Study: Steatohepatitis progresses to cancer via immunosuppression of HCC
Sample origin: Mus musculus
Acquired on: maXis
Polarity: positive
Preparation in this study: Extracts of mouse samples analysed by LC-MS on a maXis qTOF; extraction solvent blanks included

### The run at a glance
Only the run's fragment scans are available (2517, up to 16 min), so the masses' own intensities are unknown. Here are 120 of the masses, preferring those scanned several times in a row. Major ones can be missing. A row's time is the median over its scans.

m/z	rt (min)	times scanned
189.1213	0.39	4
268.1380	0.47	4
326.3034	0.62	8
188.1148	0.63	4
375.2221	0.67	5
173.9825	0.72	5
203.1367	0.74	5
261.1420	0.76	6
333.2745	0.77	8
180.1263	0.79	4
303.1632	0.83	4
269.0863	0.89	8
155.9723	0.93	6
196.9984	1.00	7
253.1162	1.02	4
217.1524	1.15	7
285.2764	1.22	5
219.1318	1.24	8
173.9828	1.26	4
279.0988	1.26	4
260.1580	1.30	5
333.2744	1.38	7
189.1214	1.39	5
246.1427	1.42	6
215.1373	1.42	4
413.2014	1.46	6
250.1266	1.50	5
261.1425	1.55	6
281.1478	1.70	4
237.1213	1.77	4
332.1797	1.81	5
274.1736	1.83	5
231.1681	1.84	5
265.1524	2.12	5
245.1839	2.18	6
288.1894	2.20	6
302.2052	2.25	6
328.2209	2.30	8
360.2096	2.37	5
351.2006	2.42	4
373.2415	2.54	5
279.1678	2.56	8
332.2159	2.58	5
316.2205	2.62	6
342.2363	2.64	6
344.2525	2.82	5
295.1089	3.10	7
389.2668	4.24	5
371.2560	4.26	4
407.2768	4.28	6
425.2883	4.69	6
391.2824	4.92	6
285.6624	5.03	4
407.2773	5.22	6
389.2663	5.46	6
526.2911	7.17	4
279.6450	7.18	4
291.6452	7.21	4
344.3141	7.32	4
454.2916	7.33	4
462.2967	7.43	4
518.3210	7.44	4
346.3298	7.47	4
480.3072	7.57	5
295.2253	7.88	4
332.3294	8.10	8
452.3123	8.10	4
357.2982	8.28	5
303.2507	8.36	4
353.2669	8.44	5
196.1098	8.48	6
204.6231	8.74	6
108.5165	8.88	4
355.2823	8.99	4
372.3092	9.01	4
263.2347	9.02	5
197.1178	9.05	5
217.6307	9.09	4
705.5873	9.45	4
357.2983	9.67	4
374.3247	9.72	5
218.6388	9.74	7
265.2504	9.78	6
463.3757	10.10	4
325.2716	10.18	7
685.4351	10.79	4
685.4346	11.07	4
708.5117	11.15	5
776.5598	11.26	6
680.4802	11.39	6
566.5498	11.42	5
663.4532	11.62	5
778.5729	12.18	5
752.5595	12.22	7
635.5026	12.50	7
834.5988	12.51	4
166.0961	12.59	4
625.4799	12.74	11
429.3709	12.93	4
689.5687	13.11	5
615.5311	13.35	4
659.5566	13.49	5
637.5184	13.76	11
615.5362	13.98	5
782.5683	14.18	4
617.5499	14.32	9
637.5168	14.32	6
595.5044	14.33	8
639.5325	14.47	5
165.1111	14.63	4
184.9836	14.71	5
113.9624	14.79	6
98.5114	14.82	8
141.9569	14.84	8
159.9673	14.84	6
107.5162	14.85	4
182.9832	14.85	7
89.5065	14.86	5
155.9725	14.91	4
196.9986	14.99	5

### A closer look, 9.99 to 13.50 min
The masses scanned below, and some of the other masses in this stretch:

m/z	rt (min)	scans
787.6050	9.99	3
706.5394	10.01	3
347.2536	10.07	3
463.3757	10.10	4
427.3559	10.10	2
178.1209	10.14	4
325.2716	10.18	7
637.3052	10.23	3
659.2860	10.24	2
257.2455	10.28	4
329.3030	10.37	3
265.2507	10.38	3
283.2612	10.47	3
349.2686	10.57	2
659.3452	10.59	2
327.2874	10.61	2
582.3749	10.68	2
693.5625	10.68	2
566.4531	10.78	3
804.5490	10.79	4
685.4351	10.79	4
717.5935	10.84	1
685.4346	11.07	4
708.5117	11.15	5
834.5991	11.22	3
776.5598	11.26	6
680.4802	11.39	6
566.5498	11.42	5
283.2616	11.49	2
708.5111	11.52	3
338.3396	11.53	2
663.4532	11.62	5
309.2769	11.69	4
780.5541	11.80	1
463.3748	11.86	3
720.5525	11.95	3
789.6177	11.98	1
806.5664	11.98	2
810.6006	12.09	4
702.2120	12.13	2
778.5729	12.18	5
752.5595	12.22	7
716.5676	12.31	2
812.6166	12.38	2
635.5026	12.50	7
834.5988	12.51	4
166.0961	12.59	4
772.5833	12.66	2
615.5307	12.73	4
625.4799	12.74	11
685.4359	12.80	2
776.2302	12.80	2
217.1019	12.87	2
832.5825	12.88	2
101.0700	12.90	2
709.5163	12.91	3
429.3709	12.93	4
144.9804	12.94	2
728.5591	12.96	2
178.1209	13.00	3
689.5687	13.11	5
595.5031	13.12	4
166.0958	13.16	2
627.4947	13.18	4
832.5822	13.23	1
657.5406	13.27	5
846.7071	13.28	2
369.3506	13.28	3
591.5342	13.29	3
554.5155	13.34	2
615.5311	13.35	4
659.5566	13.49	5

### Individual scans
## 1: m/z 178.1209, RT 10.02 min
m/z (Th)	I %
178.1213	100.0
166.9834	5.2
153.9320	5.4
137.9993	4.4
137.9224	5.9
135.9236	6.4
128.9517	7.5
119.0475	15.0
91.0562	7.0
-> Composition C11H16NO+; not identified further. This scan alone may not settle the call.

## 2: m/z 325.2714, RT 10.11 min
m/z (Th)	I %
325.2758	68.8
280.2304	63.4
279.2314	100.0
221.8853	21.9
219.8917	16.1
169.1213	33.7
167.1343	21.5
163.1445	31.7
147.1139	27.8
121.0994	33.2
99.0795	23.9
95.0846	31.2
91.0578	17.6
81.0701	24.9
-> Low-mass fragments fit 81.0701 C6H9+. Formula: undetermined. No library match.

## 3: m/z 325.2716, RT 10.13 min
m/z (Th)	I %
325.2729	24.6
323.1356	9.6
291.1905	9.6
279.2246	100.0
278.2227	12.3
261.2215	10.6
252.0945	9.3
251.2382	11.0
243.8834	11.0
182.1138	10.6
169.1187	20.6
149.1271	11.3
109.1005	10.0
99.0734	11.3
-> Tentative composition C20H37O3+. This scan alone may not settle the call. Much of the strong signal is not assigned to this ion.

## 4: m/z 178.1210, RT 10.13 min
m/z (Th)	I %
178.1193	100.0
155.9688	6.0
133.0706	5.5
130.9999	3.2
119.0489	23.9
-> Tentative composition C11H16NO+. Confidence 0.54.
Peak assignments: 119.0489 C8H7O+ (loss of C3H9N); 178.1193 C11H16NO+ precursor

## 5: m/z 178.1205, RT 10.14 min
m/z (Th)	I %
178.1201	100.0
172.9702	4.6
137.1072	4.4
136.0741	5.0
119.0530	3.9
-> Composition C11H16NO+; not identified further. This scan alone may not settle the call.

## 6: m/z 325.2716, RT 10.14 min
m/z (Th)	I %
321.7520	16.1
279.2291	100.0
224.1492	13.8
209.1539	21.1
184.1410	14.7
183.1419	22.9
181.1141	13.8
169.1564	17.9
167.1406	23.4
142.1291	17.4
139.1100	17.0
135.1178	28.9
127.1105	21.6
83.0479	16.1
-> Tentative composition C20H37O3+. Confidence 0.54.
Peak assignments: 83.0479 C5H7O+; 127.1105 C8H15O+; 139.1100 C9H15O+; 167.1406 C11H19O+; 169.1564 C11H21O+; 209.1539 C13H21O2+; 279.2291 C18H31O2+ (loss of C2H6O)

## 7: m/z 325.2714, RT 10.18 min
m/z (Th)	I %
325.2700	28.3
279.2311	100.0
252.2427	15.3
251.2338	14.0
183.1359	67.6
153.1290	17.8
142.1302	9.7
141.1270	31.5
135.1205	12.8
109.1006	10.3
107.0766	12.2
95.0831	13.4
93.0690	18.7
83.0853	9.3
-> Likely formula C20H36O3 ([M+H]+, ion C20H37O3+). Confidence 0.84.
Peak assignments: 83.0853 C6H11+; 93.0690 C7H9+; 95.0831 C7H11+; 109.1006 C8H13+; 141.1270 C9H17O+; 183.1359 C11H19O2+; 251.2338 C17H31O+ (loss of C3H6O2); 279.2311 C18H31O2+ (loss of C2H6O); 325.2700 C20H37O3+ precursor

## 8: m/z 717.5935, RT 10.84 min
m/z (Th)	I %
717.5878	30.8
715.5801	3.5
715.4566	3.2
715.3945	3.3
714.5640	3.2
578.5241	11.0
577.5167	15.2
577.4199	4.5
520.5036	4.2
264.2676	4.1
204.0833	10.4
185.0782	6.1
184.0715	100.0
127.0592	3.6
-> Likely formula C40H81N2O6P ([M+H]+, ion C40H82N2O6P+). This scan alone may not settle the call. Confidence 0.78.
Peak assignments: 184.0715 C5H15NO4P+; 264.2676 C18H34N+; 520.5036 C34H66NO2+; 578.5241 C33H73NO4P+; 717.5878 C40H82N2O6P+ precursor

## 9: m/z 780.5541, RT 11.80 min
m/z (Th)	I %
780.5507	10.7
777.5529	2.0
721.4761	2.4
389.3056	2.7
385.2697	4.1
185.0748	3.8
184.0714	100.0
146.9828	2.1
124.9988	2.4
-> Likely formula C44H78NO8P ([M+H]+, ion C44H79NO8P+). Confidence 0.97.
Peak assignments: 184.0714 C5H15NO4P+; 780.5507 C44H79NO8P+ precursor

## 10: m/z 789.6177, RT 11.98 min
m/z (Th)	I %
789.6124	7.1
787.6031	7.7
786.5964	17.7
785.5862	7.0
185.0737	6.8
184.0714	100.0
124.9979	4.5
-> Likely the lipid PC 36:1 (C44H86NO8P, [M+H]+). The selected precursor is its M+1 isotope peak. Confidence 0.78.

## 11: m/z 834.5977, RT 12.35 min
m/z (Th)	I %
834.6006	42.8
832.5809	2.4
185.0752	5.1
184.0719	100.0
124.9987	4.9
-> Composition C46H86NNaO8P+; not identified further. Confidence 0.98. Likely class: Glycerophospholipids. This ion alone may not settle the call.

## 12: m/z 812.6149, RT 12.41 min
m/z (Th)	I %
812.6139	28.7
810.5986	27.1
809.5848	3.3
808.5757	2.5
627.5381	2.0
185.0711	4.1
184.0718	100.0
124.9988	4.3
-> Fragments are those of a phosphatidylcholine. Mass fits PC 38:3, C46H86NO8P, as [M+H]+. Sum composition; the individual chains are not resolved.
Peak assignments: 124.9988 C2H6O4P+; 184.0718 C5H15NO4P+; 812.6139 C46H87NO8P+ precursor

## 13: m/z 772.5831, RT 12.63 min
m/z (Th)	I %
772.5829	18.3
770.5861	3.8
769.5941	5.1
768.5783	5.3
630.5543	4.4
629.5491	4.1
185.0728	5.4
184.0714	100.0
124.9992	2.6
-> Composition C43H83NO8P+; not identified further. Confidence 0.99.
Peak assignments: 184.0714 C5H15NO4P+; 629.5491 C41H73O4+; 630.5543 C37H77NO4P+; 772.5829 C43H83NO8P+ precursor

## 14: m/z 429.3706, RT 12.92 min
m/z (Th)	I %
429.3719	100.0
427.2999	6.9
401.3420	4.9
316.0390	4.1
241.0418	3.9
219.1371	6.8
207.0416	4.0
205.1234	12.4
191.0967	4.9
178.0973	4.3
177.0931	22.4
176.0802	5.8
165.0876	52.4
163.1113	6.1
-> Tentative composition C29H49O2+.

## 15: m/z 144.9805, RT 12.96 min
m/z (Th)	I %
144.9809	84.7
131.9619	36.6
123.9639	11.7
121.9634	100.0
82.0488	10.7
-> Likely inorganic or metal-containing ion. Confidence 0.80.

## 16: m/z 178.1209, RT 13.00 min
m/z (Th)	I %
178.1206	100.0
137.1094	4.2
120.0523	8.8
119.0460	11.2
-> Composition C11H16NO+; not identified further. This scan alone may not settle the call.

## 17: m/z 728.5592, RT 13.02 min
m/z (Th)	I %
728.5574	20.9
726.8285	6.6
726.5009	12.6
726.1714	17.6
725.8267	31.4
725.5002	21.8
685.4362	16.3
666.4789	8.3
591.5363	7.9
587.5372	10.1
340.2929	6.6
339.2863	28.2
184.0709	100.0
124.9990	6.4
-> Tentative composition C41H79NO7P+. Confidence 0.56.
Peak assignments: 124.9990 C2H6O4P+; 184.0709 C5H15NO4P+; 339.2863 C21H39O3+; 587.5372 C39H71O3+; 591.5363 C35H76O4P+; 666.4789 C38H69NO6P+; 728.5574 C41H79NO7P+ precursor

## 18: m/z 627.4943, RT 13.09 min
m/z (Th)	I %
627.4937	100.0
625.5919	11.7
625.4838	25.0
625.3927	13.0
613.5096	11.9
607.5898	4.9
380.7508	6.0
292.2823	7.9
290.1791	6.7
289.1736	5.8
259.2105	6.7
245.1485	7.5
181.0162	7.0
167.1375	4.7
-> Tentative composition C40H67O5+. This scan alone may not settle the call.

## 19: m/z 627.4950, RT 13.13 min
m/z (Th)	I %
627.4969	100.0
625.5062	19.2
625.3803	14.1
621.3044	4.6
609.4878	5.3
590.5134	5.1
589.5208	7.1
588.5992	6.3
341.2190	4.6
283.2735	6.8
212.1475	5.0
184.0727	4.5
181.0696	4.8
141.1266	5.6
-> Tentative composition C38H68NaO5+. This scan alone may not settle the call.

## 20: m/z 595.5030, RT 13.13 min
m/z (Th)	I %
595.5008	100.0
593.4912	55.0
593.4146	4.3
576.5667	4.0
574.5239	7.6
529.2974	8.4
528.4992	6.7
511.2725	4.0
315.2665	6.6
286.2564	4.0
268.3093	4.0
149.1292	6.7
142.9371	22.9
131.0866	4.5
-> Formula: undetermined. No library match.

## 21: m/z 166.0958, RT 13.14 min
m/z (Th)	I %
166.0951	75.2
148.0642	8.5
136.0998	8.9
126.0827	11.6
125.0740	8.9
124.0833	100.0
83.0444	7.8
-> Composition C8H12N3O+; not identified further. This scan alone may not settle the call. Much of the strong signal is not assigned to this ion.

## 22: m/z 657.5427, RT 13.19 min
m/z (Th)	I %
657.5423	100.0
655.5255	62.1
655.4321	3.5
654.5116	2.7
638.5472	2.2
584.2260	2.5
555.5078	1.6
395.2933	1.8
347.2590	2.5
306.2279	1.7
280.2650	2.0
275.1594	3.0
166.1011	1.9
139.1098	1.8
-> Tentative composition C40H74NaO5+. This scan alone may not settle the call.

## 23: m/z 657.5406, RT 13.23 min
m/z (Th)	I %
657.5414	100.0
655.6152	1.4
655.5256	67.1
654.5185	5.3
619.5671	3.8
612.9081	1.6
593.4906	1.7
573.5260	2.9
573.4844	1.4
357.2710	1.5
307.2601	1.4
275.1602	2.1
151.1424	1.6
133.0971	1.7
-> Tentative composition C40H74NaO5+. This scan alone may not settle the call.

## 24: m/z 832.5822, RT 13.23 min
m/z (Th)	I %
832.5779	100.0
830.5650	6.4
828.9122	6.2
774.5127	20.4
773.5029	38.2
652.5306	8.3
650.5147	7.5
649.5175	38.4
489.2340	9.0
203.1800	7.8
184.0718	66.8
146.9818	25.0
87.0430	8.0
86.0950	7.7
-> Tentative composition C46H84NNaO8P+. Confidence 0.58.
Peak assignments: 86.0950 C5H12N+; 87.0430 C4H7O2+; 489.2340 C25H39NaO6P+; 773.5029 C43H75NaO8P+ (loss of C3H9N); 832.5779 C46H84NNaO8P+ precursor

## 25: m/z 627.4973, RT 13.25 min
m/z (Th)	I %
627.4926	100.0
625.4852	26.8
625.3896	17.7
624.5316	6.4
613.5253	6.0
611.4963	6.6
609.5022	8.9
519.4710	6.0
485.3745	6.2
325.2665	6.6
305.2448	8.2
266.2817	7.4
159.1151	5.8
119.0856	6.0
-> Tentative composition C40H67O5+. This scan alone may not settle the call.

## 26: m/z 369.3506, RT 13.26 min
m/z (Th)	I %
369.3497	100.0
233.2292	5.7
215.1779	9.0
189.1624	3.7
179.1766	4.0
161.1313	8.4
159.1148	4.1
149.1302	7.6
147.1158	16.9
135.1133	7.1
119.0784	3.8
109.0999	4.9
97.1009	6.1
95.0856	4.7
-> [M+H-H2O]+ of C27H46O; probably Cholesterol, CC(C)CCCC(C)C1CCC2C3CC=C4CC(O)CCC4(C)C3CCC12C or a near isomer. Confidence 0.82.
Peak assignments: 95.0856 C7H11+; 97.1009 C7H13+; 109.0999 C8H13+; 147.1158 C11H15+; 149.1302 C11H17+; 159.1148 C12H15+; 161.1313 C12H17+; 179.1766 C13H23+; 189.1624 C14H21+; 215.1779 C16H23+; 369.3497 C27H45+ precursor
Ranked candidates: 20% Cholesterol, CC(C)CCCC(C)C1CCC2C3CC=C4CC(O)CCC4(C)C3CCC12C as [M+H-H2O]+; 11% CC(C)CCCC(C)C1CC2C3CC=C4CC(O)CCC4(C)C3CCC2(C)C1 as [M+H-H2O]+; 8% CC(CCC(C)(C)C)C1CCC2C3CC=C4CC(O)CCC4(C)C3CCC12C as [M+H-H2O]+; 6% 5-beta-cholestan-3-beta,6-beta-diol, CC(C)CCCC(C)C1CCC2C3CC(O)C4CC(O)CCC4(C)C3CCC12C as [M+H-2H2O]+; 5% CCCCCCC(C)C1CCC2C3CC=C4CC(O)CCC4(C)C3CCC12C as [M+H-H2O]+; 50% none of these

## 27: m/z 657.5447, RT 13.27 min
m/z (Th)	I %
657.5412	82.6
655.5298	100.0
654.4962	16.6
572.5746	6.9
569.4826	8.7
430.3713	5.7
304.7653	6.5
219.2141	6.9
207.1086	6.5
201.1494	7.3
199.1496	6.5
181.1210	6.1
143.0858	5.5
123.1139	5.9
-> Tentative composition C40H74NaO5+. This scan alone may not settle the call.

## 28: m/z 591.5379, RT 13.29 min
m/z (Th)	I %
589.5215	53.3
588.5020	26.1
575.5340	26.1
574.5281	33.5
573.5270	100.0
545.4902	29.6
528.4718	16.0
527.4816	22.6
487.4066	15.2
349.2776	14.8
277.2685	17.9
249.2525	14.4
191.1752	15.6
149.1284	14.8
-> Tentative composition C38H71O4+. This scan alone may not settle the call.

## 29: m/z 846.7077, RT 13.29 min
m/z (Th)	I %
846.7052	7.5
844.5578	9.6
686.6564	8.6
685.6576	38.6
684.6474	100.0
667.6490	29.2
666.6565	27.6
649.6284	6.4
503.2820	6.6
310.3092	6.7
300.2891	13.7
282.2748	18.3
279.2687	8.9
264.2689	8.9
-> Likely formula C48H95NO10 ([M+H]+, ion C48H96NO10+). This scan alone may not settle the call. Confidence 0.76.
Peak assignments: 264.2689 C18H34N+; 279.2687 C19H35O+; 282.2748 C18H36NO+; 300.2891 C18H38NO2+; 310.3092 C20H40NO+; 667.6490 C43H87O4+; 684.6474 C42H86NO5+; 685.6576 C43H89O5+; 686.6564 C42H88NO5+; 846.7052 C48H96NO10+ precursor

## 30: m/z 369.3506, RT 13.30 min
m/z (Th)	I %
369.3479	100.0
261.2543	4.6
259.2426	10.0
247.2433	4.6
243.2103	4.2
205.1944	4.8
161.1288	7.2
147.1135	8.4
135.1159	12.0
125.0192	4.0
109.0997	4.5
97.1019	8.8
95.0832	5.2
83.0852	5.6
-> Tentative composition C27H45+.

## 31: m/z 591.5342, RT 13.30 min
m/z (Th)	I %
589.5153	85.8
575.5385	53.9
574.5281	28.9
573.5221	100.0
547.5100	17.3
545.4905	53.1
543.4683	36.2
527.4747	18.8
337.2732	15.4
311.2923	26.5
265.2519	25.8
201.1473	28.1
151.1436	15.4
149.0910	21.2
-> Tentative composition C38H71O4+.

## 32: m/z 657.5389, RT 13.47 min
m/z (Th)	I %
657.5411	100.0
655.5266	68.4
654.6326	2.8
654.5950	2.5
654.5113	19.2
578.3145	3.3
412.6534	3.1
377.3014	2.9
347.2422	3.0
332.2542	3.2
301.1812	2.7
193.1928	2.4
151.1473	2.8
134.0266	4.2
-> Tentative composition C40H74NaO5+. This scan alone may not settle the call.

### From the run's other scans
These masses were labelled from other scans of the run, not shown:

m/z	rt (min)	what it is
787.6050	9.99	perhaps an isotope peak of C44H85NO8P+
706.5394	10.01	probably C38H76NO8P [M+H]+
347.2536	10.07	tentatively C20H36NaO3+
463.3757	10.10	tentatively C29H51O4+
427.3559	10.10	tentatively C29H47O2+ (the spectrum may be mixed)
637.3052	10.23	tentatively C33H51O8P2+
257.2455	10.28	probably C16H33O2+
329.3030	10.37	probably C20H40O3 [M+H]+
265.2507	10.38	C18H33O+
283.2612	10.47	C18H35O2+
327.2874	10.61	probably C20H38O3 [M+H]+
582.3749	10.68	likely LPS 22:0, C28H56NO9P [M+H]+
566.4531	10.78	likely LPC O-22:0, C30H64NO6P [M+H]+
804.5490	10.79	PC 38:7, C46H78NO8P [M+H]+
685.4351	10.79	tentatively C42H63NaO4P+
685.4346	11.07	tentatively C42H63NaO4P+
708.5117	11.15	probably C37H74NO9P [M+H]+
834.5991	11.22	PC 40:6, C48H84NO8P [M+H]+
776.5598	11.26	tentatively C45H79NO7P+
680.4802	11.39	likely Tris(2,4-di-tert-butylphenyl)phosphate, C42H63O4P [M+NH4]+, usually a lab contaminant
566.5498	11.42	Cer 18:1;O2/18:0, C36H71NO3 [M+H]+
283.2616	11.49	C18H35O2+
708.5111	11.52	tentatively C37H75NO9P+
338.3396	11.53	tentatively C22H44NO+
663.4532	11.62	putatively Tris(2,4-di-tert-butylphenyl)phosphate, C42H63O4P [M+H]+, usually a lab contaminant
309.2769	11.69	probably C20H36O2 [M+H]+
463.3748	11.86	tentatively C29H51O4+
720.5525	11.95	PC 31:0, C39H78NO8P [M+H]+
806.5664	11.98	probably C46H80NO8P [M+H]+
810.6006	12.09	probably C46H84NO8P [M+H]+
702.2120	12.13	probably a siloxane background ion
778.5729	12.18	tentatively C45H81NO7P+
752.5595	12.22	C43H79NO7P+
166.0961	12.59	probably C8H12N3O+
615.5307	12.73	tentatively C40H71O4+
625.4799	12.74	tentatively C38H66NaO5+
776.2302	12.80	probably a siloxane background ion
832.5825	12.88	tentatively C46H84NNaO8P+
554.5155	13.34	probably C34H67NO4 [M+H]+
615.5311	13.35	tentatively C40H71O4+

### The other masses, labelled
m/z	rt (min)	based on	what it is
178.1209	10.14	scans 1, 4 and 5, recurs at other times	probably C11H16NO+ (perhaps background, or a peak's tail)
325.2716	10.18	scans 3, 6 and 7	probably C20H36O3 [M+H]+
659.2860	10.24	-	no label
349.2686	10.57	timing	probably [M+Na]+ of the molecule that gives 327.2874 (C20H38O3)
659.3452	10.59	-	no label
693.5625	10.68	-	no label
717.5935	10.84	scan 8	probably C40H81N2O6P [M+H]+
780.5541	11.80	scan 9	probably C44H78NO8P [M+H]+
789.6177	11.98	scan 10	perhaps an isotope peak of C44H87NO8P+
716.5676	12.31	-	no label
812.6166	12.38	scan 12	PC 38:3, C46H86NO8P [M+H]+
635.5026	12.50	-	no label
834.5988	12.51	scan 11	probably C46H86NNaO8P+
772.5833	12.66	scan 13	C43H83NO8P+
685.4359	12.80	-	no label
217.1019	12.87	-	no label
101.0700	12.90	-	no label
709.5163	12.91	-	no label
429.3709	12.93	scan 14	tentatively C29H49O2+
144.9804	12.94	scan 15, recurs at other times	probably an inorganic or metal-containing ion (perhaps background, or a peak's tail)
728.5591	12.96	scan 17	tentatively C41H79NO7P+
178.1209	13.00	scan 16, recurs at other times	probably C11H16NO+ (perhaps background, or a peak's tail)
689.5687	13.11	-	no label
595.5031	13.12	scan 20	no label
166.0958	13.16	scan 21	probably C8H12N3O+ (the spectrum may be mixed)
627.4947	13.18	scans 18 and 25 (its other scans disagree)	tentatively C40H67O5+
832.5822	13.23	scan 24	tentatively C46H84NNaO8P+
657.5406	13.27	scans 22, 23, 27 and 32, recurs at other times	tentatively C40H74NaO5+ (perhaps background, or a peak's tail)
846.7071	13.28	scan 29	probably C48H95NO10 [M+H]+
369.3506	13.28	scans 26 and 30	likely Cholesterol or an isomer, C27H46O [M+H-H2O]+
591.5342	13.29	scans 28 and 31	tentatively C38H71O4+
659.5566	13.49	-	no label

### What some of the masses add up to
- At 10.61 min, 2 masses probably come from one molecule, C20H38O3: 327.2874 [M+H]+ and 349.2686 [M+Na]+.